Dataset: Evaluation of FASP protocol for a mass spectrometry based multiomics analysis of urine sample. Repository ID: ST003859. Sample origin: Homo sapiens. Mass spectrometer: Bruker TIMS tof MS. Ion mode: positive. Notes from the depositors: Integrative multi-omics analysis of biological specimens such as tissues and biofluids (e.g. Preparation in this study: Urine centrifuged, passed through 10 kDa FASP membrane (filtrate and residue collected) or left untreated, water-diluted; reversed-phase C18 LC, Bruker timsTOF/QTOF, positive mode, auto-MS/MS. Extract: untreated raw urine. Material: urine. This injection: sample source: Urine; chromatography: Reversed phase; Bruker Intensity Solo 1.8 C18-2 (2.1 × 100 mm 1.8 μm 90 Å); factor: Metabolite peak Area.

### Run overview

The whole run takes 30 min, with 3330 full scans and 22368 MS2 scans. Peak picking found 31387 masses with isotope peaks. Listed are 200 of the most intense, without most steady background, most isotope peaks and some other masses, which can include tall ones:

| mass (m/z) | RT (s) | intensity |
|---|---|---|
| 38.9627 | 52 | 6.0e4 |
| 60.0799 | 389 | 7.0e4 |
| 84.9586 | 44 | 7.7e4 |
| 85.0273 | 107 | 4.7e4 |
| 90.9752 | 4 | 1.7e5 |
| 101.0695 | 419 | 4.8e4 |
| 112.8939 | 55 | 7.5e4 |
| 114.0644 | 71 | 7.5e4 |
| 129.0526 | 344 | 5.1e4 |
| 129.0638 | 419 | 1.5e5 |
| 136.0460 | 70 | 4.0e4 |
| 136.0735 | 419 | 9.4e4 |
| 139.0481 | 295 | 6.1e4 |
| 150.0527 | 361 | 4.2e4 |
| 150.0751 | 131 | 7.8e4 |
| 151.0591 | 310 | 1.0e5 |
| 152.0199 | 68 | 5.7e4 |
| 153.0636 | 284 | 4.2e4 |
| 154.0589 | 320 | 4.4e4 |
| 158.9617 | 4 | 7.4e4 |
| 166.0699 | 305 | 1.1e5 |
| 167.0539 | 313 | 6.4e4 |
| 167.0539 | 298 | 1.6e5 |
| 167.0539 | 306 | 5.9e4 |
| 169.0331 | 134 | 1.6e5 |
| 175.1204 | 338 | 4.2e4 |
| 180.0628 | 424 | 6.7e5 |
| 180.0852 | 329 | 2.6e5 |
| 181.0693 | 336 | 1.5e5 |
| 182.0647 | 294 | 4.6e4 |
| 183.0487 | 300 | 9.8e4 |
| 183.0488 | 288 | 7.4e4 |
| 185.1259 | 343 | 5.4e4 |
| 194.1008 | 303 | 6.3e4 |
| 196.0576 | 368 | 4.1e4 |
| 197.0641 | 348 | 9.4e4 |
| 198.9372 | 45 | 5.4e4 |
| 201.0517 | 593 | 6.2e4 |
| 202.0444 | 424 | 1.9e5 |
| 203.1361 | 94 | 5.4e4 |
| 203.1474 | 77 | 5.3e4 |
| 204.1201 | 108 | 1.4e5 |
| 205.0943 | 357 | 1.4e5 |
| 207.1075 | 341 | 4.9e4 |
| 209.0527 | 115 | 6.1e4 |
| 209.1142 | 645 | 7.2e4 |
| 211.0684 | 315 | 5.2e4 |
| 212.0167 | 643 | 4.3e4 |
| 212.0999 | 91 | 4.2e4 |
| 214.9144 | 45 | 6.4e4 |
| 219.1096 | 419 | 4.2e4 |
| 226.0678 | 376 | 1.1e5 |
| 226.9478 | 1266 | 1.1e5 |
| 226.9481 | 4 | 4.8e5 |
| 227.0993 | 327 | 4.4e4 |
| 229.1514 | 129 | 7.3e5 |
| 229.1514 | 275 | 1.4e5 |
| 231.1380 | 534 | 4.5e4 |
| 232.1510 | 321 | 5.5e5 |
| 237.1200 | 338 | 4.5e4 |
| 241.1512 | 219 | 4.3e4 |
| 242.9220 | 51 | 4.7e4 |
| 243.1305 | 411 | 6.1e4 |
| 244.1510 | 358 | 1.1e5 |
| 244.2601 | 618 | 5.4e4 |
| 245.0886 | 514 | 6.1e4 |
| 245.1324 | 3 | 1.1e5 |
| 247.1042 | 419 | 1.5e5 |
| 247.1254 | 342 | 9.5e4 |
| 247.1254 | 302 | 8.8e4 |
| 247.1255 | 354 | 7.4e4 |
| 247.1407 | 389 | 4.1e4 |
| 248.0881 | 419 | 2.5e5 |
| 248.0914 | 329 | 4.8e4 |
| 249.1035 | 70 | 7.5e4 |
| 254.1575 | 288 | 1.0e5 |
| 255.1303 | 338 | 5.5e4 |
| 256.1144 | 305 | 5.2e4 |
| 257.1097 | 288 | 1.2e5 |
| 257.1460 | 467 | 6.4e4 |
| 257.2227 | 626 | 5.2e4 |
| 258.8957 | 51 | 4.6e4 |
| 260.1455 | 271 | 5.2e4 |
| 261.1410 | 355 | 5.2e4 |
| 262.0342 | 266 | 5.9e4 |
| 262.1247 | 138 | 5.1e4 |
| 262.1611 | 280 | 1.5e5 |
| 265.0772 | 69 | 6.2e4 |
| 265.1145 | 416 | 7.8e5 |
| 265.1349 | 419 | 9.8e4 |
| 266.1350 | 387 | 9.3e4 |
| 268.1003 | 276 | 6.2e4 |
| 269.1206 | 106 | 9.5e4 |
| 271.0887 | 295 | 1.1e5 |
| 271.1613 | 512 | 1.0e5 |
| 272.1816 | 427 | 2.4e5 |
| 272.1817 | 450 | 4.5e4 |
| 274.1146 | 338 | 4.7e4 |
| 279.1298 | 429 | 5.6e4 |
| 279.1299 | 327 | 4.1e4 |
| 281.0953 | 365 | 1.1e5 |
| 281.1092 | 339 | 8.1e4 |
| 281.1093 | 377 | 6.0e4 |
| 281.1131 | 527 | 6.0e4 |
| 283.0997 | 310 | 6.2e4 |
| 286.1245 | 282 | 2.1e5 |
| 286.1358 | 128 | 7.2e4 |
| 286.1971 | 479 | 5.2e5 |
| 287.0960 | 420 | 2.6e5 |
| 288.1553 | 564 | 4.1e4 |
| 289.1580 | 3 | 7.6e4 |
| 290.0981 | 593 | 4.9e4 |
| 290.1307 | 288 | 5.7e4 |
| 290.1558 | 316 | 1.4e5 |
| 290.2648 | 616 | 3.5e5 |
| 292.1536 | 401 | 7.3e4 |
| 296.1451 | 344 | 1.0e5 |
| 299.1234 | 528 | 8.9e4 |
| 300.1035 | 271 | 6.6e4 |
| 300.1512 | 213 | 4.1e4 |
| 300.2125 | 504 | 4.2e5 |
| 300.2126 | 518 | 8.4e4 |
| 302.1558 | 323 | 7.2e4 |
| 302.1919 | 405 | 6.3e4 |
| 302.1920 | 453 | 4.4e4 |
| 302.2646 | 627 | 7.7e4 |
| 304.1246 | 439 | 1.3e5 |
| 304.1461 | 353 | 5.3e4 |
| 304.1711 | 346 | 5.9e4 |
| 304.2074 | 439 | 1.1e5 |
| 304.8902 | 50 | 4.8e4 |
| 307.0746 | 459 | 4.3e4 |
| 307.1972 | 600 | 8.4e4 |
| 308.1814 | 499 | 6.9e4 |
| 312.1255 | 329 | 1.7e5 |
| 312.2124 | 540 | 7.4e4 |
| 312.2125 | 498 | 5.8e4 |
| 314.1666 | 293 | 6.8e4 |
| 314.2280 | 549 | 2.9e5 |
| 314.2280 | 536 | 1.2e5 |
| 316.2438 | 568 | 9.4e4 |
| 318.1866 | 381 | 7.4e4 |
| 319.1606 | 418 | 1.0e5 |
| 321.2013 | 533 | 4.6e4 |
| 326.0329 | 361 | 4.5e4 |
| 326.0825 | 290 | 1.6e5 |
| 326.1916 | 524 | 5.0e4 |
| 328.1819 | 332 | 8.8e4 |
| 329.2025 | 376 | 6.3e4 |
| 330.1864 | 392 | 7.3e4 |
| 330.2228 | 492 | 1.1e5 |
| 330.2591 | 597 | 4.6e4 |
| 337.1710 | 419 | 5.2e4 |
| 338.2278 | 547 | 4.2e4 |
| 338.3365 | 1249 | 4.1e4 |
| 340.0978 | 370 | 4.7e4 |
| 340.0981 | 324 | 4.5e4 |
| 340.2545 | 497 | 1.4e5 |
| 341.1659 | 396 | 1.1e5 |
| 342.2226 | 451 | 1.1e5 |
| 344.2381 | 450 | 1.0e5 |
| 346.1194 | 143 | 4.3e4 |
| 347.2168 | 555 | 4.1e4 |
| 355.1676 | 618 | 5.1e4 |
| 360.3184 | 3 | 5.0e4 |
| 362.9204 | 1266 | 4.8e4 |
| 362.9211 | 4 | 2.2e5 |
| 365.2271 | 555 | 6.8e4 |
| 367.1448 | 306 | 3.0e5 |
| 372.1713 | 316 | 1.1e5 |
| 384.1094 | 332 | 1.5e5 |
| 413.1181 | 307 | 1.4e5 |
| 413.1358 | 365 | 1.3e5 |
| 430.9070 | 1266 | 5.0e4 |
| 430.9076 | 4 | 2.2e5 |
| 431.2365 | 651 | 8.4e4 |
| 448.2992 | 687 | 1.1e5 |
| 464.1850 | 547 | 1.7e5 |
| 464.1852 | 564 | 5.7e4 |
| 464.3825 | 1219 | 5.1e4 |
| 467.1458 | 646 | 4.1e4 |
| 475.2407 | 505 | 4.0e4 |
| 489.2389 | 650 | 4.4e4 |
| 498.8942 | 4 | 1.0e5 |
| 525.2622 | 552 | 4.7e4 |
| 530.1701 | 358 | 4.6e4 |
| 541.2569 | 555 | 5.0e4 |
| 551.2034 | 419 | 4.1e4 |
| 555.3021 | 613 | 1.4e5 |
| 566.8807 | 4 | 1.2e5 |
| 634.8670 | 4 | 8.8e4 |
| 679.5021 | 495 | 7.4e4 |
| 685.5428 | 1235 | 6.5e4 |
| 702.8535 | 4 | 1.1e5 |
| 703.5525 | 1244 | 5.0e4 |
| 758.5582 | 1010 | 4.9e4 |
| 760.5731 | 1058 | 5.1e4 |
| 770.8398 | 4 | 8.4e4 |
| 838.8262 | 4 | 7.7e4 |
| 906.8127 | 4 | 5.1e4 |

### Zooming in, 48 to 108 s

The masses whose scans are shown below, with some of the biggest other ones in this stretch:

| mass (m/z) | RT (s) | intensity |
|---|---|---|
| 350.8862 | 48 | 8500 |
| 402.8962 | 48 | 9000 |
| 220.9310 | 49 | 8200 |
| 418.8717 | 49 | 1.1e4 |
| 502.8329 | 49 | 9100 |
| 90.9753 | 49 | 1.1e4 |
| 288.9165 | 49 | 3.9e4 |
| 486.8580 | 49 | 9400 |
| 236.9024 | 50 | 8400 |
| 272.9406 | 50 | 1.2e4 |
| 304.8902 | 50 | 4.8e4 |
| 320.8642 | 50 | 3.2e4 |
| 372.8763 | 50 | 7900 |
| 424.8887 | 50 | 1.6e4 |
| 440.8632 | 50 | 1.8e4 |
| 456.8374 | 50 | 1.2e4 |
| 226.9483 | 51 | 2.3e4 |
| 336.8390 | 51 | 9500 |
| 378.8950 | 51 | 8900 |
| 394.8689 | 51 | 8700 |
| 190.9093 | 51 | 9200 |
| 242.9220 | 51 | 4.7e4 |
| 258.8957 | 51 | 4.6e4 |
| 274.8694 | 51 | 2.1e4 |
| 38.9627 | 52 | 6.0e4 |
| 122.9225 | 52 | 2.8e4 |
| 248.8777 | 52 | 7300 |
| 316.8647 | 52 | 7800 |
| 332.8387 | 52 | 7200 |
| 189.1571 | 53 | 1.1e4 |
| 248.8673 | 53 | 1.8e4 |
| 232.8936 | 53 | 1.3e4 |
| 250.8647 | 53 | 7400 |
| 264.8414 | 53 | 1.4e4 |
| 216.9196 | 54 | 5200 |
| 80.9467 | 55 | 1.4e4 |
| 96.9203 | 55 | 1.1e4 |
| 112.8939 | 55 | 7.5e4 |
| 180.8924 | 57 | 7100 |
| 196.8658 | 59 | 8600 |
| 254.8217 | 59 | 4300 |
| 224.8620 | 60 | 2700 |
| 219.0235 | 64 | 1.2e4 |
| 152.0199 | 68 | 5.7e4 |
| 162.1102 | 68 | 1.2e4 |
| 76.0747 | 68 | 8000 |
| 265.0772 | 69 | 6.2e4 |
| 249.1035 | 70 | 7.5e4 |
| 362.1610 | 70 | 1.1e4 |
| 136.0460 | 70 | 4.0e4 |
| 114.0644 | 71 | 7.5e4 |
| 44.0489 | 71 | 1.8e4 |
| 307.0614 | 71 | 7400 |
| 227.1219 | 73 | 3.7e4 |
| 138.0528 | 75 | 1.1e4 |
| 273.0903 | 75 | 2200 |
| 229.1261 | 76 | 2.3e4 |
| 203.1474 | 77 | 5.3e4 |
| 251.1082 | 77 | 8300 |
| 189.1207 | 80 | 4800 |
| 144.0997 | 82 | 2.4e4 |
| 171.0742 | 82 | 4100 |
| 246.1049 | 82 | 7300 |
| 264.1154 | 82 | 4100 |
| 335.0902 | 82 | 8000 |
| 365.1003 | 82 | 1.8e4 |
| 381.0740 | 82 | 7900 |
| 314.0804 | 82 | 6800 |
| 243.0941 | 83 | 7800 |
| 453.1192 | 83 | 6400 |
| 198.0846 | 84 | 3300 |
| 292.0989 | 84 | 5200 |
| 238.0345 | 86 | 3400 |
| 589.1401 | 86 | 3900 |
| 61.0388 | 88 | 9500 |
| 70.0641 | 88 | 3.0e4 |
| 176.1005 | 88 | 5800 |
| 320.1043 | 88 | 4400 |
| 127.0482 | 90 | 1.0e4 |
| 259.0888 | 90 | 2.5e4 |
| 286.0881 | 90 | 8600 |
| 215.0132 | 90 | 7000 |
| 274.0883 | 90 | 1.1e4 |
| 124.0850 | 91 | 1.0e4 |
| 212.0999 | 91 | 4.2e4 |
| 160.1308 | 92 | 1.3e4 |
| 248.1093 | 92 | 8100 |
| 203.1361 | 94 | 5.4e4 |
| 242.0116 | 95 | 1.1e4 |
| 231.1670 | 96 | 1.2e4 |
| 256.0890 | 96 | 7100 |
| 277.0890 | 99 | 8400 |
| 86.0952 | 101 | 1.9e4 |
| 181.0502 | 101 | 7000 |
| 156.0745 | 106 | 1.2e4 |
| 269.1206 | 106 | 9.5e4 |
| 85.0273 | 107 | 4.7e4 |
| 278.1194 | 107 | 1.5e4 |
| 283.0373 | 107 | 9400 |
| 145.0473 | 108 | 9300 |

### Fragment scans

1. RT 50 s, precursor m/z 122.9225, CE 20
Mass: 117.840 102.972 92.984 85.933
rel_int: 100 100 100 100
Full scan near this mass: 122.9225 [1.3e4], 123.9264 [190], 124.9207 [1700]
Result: Reads as inorganic or metal-containing ion. (p = 0.65)

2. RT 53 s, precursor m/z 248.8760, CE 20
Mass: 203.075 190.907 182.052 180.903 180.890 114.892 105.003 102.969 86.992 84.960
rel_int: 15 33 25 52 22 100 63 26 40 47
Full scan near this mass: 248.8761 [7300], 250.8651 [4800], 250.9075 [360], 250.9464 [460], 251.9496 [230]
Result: Reads as inorganic or metal-containing ion. (p = 0.65)

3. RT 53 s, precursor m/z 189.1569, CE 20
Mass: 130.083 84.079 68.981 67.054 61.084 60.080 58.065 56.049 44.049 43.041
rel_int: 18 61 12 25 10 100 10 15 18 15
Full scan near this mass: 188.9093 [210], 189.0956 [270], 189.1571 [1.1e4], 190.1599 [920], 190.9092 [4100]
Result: The ion is C9H21N2O2+. (p = 1.00). Likely class: Carboxylic acids and derivatives.
Peaks: 84.079 = C5H10N+; 67.054 = C5H7+; 60.080 = C3H10N+; 58.065 = C3H8N+; 56.049 = C3H6N+; 44.049 = C2H6N+

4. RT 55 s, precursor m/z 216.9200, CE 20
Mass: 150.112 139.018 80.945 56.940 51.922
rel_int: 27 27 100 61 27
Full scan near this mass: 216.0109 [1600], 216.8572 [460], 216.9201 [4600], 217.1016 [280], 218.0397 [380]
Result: Reads as inorganic or metal-containing ion. (p = 0.65)

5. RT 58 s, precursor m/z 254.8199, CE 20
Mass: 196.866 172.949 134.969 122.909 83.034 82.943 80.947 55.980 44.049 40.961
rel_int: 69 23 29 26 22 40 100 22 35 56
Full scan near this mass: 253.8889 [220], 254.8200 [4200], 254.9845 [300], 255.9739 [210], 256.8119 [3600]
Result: Reads as inorganic or metal-containing ion. (p = 0.65)

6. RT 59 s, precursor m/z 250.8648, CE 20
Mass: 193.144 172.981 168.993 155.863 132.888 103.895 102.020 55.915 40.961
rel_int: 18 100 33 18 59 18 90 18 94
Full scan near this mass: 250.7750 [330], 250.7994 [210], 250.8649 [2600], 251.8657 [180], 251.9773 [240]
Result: Reads as inorganic or metal-containing ion. (p = 0.65)

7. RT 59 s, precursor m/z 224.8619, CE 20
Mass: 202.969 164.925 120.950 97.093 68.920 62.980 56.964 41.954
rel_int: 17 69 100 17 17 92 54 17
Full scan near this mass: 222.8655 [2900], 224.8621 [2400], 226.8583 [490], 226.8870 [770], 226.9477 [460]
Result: Reads as inorganic or metal-containing ion. (p = 0.65)

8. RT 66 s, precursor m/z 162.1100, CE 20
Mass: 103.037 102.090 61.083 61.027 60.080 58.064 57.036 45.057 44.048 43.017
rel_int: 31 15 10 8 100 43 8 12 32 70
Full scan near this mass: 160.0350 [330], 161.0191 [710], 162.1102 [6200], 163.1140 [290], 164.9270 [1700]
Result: Level 3: related to the [M]+ ion of Deoxycarnitine, C[N+](C)(C)CCCC(=O)O, with +O (+15.9949 Da). That gives C7H16NO3+. The formula is firmer than the structure.
Peaks: 103.037 = C4H7O3+; 61.027 = C2H5O2+; 60.080 = C3H10N+; 58.064 = C3H8N+; 44.048 = C2H6N+; 43.017 = C2H3O+

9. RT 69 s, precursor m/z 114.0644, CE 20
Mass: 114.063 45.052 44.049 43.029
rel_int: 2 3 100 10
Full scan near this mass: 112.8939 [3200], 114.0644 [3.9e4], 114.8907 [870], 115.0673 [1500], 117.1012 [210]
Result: The ion is C4H8N3O+. May be an in-source fragment. (p = 1.00).
Peaks: 44.049 = C2H6N+

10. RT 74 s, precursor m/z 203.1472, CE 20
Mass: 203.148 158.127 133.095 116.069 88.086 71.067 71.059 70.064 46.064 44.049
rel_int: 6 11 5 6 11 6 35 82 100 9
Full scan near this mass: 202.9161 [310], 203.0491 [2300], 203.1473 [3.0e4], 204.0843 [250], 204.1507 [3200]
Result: C8H19N4O2+; most likely C8H18N4O2 as [M+H]+. No structure assigned. (p = 0.96). Likely class: Carboxylic acids and derivatives.
Peaks: 203.148 = precursor; 158.127 = C7H16N3O+; 133.095 = C5H13N2O2+; 88.086 = C3H10N3+; 71.059 = C3H7N2+; 70.064 = C4H8N+; 46.064 = C2H8N+; 44.049 = C2H6N+

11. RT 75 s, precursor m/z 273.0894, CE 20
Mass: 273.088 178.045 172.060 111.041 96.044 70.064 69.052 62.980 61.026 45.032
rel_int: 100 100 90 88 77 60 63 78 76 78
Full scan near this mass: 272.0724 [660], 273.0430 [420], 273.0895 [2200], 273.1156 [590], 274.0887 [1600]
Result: Low-mass fragments fit 70.064 C4H8N+, 45.032 C2H5O+. Often a marker: 70.064 (proline immonium); isomers are possible. No formula scored well. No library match.

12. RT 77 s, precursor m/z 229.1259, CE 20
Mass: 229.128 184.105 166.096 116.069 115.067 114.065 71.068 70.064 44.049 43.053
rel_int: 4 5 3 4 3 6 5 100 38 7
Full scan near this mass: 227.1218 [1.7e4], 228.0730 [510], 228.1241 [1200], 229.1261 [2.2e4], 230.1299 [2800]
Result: C9H17N4O3+; most likely C9H16N4O3 as [M+H]+. No structure assigned. (p = 0.99). Likely class: Carboxylic acids and derivatives.
Possible structures for C9H16N4O3 [M+H]+ (probability): CC1NC(=NCCCC(N)C(=O)O)N=C1O: 0.23; CN1CC(=O)NC1=NCCCC(N)C(=O)O (in silico): 0.05; CC1N=C(NC(CCCN)C(=O)O)NC1=O: 0.04; not listed: 0.68
Peaks: 229.128 = precursor; 184.105 = C8H14N3O2+; 114.065 = C4H8N3O+; 70.064 = C4H8N+; 44.049 = C2H6N+; 43.053 = C3H7+

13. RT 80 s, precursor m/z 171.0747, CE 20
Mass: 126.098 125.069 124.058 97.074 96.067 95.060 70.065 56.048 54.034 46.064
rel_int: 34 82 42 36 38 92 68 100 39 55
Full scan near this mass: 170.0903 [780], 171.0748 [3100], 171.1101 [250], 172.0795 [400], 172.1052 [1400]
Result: Precursor ion composition C7H11N2O3+; no structure assigned.
Peaks: 125.069 = C6H9N2O+; 97.074 = C5H9N2+; 95.060 = C5H7N2+; 70.065 = C4H8N+; 56.048 = C3H6N+; 54.034 = C3H4N+; 46.064 = C2H8N+

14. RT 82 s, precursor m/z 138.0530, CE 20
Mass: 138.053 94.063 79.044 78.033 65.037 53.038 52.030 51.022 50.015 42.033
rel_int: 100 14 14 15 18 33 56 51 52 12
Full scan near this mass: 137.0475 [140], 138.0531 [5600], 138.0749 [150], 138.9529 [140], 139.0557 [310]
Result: The ion is C7H8NO2+. (p = 1.00). Likely class: Pyridines and derivatives. May be an in-source fragment.
Peaks: 138.053 = precursor; 94.063 = C6H8N+; 78.033 = C5H4N+; 65.037 = C5H5+; 53.038 = C4H5+; 51.022 = C4H3+; 42.033 = C2H4N+

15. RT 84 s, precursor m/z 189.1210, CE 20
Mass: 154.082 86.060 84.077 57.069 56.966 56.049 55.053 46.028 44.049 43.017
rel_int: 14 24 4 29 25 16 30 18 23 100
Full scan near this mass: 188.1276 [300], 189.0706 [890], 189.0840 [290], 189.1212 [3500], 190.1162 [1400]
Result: Ion formula probably C8H17N2O3+. (p = 0.69).
Possible structures for C8H16N2O3 [M+H]+ (probability): N-butyl-N-(3-carboxypropyl)nitrosamine, CCCCN(CCCC(=O)O)N=O: 0.14; not listed: 0.86
Peaks: 86.060 = C4H8NO+; 57.069 = C4H9+; 56.049 = C3H6N+; 55.053 = C4H7+; 46.028 = CH4NO+; 44.049 = C2H6N+; 43.017 = C2H3O+

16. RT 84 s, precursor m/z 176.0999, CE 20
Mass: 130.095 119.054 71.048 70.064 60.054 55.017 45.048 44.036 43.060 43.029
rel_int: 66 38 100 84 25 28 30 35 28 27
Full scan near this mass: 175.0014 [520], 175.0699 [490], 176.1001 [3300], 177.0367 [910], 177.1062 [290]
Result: C6H14N3O3+; most likely C6H13N3O3 as [M+H]+. No structure assigned. This scan alone may not settle the call. (p = 0.85).
Possible structures for C6H13N3O3 [M+H]+ (probability): 5-Guanidino-2-hydroxypentanoic acid, N=C(N)NCCCC(O)C(=O)O: 0.28; not listed: 0.72
Peaks: 130.095 = C5H12N3O+; 71.048 = C4H7O+; 70.064 = C4H8N+; 55.017 = C3H3O+

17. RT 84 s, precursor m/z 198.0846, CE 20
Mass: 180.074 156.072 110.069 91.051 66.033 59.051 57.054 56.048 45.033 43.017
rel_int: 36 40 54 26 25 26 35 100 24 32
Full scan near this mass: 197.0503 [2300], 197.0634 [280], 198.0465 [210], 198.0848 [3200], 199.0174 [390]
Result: Tentatively N-Acetylhistidine, CC(=O)NC(Cc1cnc[nH]1)C(=O)O or a related isomer (C8H11N3O3, [M+H]+). (p = 0.59). Likely class: Carboxylic acids and derivatives. This scan alone may not settle the call.
Possible structures for C8H11N3O3 [M+H]+ (probability): N-Acetylhistidine, CC(=O)NC(Cc1cnc[nH]1)C(=O)O: 0.35; not listed: 0.65
Peaks: 180.074 = C8H10N3O2+; 110.069 = C5H8N3+; 91.051 = C2H7N2O2+; 66.033 = C4H4N+; 56.048 = C3H6N+; 45.033 = C2H5O+; 43.017 = C2H3O+

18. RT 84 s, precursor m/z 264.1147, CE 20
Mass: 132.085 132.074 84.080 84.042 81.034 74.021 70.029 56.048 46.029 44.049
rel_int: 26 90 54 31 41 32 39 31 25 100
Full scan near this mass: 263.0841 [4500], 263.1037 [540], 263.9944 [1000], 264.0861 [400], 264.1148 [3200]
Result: Mass differences fit C5H8O4 to 132.074. Low-mass fragments fit 84.080 C5H10N+, 74.021 C2H4NO2+, 70.029 C3H4NO+, 56.048 C3H6N+, 44.049 C2H6N+. Often a marker: 84.080 (lysine or pipecolate immonium); isomers are possible. No formula scored well. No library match.

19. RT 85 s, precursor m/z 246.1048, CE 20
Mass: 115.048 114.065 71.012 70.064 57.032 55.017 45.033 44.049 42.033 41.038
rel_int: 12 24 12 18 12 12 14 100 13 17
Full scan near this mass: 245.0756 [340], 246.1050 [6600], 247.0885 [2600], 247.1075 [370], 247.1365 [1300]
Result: Mass differences fit C5H8O4 to 114.065. Low-mass fragments fit 115.048 C4H7N2O2+, 71.012 C3H3O2+, 70.064 C4H8N+, 57.032 C3H5O+, 55.017 C3H3O+, 45.033 C2H5O+, 44.049 C2H6N+, 42.033 C2H4N+, 41.038 C3H5+. Often a marker: 70.064 (proline immonium); isomers are possible. Ranked ion formulas (unconfirmed): C9H16N3O5+ 0.10. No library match.

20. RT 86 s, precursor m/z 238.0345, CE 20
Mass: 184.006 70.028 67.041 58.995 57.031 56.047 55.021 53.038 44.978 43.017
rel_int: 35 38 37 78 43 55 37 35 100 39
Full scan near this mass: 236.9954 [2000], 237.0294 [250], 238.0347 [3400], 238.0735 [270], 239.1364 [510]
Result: Low-mass fragments fit 70.028 C3H4NO+, 56.047 C3H6N+, 43.017 C2H3O+. No formula scored well. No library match.

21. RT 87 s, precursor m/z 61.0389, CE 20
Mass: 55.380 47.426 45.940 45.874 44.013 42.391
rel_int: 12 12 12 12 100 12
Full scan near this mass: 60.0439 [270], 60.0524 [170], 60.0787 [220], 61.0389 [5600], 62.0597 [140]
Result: Ion formula probably CH5N2O+. (p = 0.80).
Possible structures for CH4N2O [M+H]+ (probability): Urea, NC(N)=O: 0.11; Formylhydrazine, NNC=O: 0.04; not listed: 0.85
Peaks: 44.013 = CH2NO+

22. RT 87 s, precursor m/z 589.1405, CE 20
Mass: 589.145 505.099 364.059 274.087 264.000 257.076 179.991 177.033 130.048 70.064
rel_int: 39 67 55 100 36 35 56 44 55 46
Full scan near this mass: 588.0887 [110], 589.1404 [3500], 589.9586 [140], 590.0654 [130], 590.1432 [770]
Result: Low-mass fragments fit 70.064 C4H8N+. Often a marker: 70.064 (proline immonium); isomers are possible. Ranked ion formulas (unconfirmed): C30H25N2O11+ 0.14. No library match.

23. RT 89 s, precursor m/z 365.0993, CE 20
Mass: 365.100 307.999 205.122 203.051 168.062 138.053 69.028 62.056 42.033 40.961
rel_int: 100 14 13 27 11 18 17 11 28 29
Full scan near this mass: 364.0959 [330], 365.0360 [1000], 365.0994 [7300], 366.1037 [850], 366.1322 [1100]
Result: Mass differences fit C6H10O5 to 203.051. Low-mass fragments fit 42.033 C2H4N+. No formula scored well. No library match.

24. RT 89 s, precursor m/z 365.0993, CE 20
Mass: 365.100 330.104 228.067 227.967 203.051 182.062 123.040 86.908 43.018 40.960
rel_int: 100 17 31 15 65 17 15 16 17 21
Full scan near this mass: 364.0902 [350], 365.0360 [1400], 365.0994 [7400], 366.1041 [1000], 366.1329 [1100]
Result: Low-mass fragments fit 43.018 C2H3O+. No formula scored well. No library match.

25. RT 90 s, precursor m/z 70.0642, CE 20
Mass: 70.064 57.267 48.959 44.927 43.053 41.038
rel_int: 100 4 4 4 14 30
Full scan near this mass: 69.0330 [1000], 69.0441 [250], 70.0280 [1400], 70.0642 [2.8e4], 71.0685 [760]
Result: The ion is C4H8N+. This scan alone may not settle the call. (p = 0.96).
Peaks: 70.064 = precursor; 43.053 = C3H7+; 41.038 = C3H5+

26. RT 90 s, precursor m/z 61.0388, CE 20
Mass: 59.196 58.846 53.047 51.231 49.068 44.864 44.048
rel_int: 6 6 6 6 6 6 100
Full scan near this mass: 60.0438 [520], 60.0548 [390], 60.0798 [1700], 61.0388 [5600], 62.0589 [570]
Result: Ion formula probably CH5N2O+. Some main peaks are unassigned, so the spectrum may be mixed.

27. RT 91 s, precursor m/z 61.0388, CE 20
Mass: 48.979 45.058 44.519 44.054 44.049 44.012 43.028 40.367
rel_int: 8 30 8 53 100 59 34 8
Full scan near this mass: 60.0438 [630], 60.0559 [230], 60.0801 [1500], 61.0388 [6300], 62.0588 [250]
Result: Ion formula probably CH5N2O+. Some main peaks are unassigned, so the spectrum may be mixed.

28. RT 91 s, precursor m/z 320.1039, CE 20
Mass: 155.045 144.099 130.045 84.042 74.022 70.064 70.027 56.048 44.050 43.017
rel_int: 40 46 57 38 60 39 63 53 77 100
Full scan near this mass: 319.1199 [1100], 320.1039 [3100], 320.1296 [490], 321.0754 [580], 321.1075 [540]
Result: Low-mass fragments fit 74.022 C2H4NO2+, 70.064 C4H8N+, 70.027 C3H4NO+, 56.048 C3H6N+, 44.050 C2H6N+, 43.017 C2H3O+. Often a marker: 70.064 (proline immonium); isomers are possible. No formula scored well. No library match.

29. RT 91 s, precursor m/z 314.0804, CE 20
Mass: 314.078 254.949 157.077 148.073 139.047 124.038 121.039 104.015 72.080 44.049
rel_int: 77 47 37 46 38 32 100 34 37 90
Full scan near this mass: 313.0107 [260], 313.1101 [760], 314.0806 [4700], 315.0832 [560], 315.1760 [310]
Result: Low-mass fragments fit 72.080 C4H10N+, 44.049 C2H6N+. No formula scored well. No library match.

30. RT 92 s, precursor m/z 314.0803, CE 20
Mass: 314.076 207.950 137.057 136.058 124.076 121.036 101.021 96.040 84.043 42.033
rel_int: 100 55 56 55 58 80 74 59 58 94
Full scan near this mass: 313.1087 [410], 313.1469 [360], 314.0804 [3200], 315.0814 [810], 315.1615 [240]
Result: Low-mass fragments fit 42.033 C2H4N+. No formula scored well. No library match.

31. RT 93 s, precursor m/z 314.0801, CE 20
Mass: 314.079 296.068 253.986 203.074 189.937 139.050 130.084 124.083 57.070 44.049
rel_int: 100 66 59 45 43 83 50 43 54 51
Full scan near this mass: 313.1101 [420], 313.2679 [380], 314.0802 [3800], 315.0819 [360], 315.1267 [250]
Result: Mass differences fit H2O to 296.068. Low-mass fragments fit 57.070 C4H9+, 44.049 C2H6N+. No formula scored well. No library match.

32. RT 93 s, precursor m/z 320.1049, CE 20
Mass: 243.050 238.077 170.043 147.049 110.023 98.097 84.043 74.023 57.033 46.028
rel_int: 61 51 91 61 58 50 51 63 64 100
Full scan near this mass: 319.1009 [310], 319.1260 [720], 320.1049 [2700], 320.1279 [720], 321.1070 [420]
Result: Low-mass fragments fit 98.097 C6H12N+, 74.023 C2H4NO2+, 57.033 C3H5O+. No formula scored well. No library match.

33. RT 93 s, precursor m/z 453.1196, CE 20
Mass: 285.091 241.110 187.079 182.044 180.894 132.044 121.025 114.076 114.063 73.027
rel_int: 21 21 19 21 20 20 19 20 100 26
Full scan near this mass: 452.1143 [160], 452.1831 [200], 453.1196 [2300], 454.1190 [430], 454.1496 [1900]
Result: Low-mass fragments fit 73.027 C3H5O2+. No formula scored well. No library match.

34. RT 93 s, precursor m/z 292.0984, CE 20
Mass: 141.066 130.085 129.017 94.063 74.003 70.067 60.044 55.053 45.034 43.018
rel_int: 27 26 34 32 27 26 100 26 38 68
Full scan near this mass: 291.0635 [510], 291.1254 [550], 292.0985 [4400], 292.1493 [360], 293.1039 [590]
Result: Ion formula probably C11H18NO8+. This scan alone may not settle the call. (p = 0.81).
Possible structures (probability): 5-N-Acetyl-2-deoxy-2,3-didehydro-neuraminic acid, CC(=O)NC1C(O)C=C(C(=O)O)OC1C(O)C(O)CO as [M+H]+: 0.33; N-acetylneuraminate, CC(=O)NC1C(O)CC(O)(C(=O)O)OC1C(O)C(O)CO as [M+H-H2O]+: 0.05; CC(=O)NC(C(O)C(O)CO)C1OC(O)(C(=O)O)CC1O as [M+H-H2O]+: 0.03; not listed: 0.59
Peaks: 130.085 = C6H12NO2+; 129.017 = C5H5O4+; 94.063 = C6H8N+; 70.067 = C4H8N+; 60.044 = C2H6NO+; 55.053 = C4H7+; 45.034 = C2H5O+; 43.018 = C2H3O+

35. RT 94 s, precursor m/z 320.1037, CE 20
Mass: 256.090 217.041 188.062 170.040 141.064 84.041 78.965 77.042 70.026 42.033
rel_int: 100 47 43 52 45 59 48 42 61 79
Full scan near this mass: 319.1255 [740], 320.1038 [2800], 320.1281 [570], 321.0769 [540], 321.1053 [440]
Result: Mass differences fit CH2O2 + H2O to 256.090, C5H8O4 to 188.062. Low-mass fragments fit 42.033 C2H4N+. No formula scored well. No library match.

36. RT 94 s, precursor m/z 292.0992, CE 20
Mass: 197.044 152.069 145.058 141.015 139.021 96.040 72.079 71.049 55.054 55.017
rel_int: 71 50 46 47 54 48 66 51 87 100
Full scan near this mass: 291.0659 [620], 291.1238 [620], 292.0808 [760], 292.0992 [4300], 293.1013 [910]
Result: Ion formula probably C11H18NO8+. This scan alone may not settle the call. (p = 0.83).
Possible structures (probability): 5-N-Acetyl-2-deoxy-2,3-didehydro-neuraminic acid, CC(=O)NC1C(O)C=C(C(=O)O)OC1C(O)C(O)CO as [M+H]+: 0.33; N-acetylneuraminate, CC(=O)NC1C(O)CC(O)(C(=O)O)OC1C(O)C(O)CO as [M+H-H2O]+: 0.05; CC(=O)NC(C(O)C(O)CO)C1OC(O)(C(=O)O)CC1O as [M+H-H2O]+: 0.03; not listed: 0.59
Peaks: 197.044 = C9H9O5+; 152.069 = C8H10NO2+; 72.079 = C4H10N+; 71.049 = C4H7O+; 55.054 = C4H7+; 55.017 = C3H3O+

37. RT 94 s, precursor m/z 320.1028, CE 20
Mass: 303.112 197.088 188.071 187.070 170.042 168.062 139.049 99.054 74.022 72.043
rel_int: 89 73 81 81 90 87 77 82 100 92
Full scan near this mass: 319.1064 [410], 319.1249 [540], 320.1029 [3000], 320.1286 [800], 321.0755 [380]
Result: Low-mass fragments fit 74.022 C2H4NO2+, 72.043 C3H6NO+. No formula scored well. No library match.

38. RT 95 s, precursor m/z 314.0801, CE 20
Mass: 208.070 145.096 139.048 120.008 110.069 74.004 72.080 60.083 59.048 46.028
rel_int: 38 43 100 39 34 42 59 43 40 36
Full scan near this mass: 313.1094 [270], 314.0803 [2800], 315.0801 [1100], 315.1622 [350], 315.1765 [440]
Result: Ion formula probably C11H17NNaO8+. This ion alone may not settle the call. (p = 0.51).
Peaks: 72.080 = C4H10N+; 59.048 = C3H7O+; 46.028 = CH4NO+

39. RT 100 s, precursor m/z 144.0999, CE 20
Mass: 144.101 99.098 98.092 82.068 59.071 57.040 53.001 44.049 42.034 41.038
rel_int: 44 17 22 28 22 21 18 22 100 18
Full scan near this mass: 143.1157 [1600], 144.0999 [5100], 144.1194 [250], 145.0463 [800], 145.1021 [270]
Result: The ion is C7H14NO2+. This scan alone may not settle the call. (p = 0.94).
Peaks: 144.101 = precursor; 53.001 = C3HO+; 44.049 = C2H6N+; 42.034 = C2H4N+; 41.038 = C3H5+

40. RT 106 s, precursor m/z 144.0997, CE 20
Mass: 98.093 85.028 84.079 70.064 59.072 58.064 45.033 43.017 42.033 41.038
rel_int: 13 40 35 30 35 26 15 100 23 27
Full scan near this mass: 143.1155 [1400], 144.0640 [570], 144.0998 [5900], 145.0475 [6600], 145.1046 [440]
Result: Ion formula probably C7H14NO2+. (p = 0.80).
Peaks: 85.028 = C4H5O2+; 84.079 = C5H10N+; 70.064 = C4H8N+; 58.064 = C3H8N+; 45.033 = C2H5O+; 43.017 = C2H3O+; 42.033 = C2H4N+; 41.038 = C3H5+

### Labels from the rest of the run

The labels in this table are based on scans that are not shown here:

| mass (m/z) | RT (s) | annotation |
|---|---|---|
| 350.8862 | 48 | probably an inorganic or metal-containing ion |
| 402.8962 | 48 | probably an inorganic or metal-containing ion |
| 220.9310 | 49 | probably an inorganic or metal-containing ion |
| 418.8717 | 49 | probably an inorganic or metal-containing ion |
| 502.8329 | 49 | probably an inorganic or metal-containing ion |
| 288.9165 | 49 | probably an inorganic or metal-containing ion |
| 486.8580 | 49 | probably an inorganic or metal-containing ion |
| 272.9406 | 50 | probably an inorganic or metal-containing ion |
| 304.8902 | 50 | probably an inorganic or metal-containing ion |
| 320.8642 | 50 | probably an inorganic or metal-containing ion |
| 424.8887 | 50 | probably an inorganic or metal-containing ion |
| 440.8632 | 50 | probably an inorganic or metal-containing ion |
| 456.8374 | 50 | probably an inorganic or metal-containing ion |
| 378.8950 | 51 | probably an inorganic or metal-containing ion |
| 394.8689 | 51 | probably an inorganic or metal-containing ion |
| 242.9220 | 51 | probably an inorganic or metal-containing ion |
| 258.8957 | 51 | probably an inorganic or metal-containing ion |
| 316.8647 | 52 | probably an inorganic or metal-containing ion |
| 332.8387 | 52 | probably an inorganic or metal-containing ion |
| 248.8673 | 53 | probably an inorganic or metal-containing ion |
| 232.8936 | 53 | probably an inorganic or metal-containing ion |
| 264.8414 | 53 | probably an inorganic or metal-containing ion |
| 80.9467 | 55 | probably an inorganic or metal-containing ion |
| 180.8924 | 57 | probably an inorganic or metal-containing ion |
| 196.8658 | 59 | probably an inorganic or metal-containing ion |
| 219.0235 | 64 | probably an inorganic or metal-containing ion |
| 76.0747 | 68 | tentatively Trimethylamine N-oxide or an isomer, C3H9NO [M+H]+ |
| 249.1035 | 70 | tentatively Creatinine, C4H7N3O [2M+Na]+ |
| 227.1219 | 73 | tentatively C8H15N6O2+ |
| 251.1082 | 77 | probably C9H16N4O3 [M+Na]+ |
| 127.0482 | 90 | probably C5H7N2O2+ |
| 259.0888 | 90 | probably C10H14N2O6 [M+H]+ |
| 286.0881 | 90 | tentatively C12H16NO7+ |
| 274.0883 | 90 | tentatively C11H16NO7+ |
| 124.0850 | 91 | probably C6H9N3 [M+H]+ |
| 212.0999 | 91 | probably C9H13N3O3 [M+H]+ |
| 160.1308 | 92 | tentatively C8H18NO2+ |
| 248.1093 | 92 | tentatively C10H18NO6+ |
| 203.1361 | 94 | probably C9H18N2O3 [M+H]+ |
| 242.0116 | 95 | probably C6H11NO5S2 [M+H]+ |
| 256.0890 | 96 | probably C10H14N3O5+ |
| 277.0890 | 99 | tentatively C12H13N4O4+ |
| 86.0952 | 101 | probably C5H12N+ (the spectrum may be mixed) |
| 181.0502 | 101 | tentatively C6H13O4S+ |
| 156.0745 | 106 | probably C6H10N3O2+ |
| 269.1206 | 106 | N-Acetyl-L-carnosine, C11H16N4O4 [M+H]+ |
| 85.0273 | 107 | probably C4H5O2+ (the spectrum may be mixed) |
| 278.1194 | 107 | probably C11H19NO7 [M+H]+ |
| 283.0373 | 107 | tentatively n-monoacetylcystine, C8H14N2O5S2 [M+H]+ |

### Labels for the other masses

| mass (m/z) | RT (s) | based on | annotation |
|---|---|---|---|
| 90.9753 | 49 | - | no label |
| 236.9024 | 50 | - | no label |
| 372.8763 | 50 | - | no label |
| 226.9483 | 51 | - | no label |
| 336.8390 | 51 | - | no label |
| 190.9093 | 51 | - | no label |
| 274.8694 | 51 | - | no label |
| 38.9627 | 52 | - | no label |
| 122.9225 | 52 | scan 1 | probably an inorganic or metal-containing ion |
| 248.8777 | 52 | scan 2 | probably an inorganic or metal-containing ion |
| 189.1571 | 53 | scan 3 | C9H21N2O2+ |
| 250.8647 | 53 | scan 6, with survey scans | probably an isotope peak of 248.8673 |
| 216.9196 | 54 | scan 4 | probably an inorganic or metal-containing ion |
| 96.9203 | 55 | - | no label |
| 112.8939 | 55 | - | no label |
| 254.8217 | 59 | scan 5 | probably an inorganic or metal-containing ion |
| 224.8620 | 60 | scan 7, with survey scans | probably an isotope peak of 222.8651 |
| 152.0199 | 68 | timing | probably [M+K]+ of the molecule that gives 249.1035 (tentatively Creatinine) |
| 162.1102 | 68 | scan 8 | C7H16NO3+ |
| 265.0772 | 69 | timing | probably [2M+K]+ of the molecule that gives 249.1035 (tentatively Creatinine) |
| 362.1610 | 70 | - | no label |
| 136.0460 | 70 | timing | probably [M+Na]+ of the molecule that gives 249.1035 (tentatively Creatinine) |
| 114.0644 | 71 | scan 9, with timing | probably [M+H]+ of the molecule that gives 249.1035 (tentatively Creatinine) |
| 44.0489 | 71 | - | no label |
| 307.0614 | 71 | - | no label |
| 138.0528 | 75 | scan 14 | C7H8NO2+ |
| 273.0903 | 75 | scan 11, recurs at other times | no label (perhaps background, or a peak's tail) |
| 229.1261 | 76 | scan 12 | probably C9H16N4O3 [M+H]+ |
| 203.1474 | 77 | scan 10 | probably C8H18N4O2 [M+H]+ |
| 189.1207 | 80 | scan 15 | tentatively C8H17N2O3+ |
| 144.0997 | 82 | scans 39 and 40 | probably C7H14NO2+ |
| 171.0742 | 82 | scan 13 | C7H11N2O3+ |
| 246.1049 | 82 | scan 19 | no label |
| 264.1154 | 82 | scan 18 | no label |
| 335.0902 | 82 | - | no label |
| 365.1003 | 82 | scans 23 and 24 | no label |
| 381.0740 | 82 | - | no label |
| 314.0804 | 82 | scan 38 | tentatively C11H17NNaO8+ |
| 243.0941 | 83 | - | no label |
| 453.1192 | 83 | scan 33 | no label |
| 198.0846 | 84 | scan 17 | tentatively N-Acetylhistidine or an isomer, C8H11N3O3 [M+H]+ |
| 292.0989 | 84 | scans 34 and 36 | tentatively C11H18NO8+ |
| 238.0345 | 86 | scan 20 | no label |
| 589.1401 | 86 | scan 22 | no label |
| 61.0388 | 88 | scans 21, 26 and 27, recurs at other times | tentatively CH5N2O+ (perhaps background, or a peak's tail) |
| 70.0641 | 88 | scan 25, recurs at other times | probably C4H8N+ (perhaps background, or a peak's tail) |
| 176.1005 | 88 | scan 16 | probably C6H13N3O3 [M+H]+ |
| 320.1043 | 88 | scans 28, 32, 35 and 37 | no label |
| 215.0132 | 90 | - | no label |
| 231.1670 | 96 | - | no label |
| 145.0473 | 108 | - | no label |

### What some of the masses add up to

- At 70 s, 5 masses probably come from one molecule, tentatively Creatinine (C4H7N3O): 249.1035 [2M+Na]+, 114.0644 [M+H]+, 136.0460 [M+Na]+, 152.0199 [M+K]+ and 265.0772 [2M+K]+.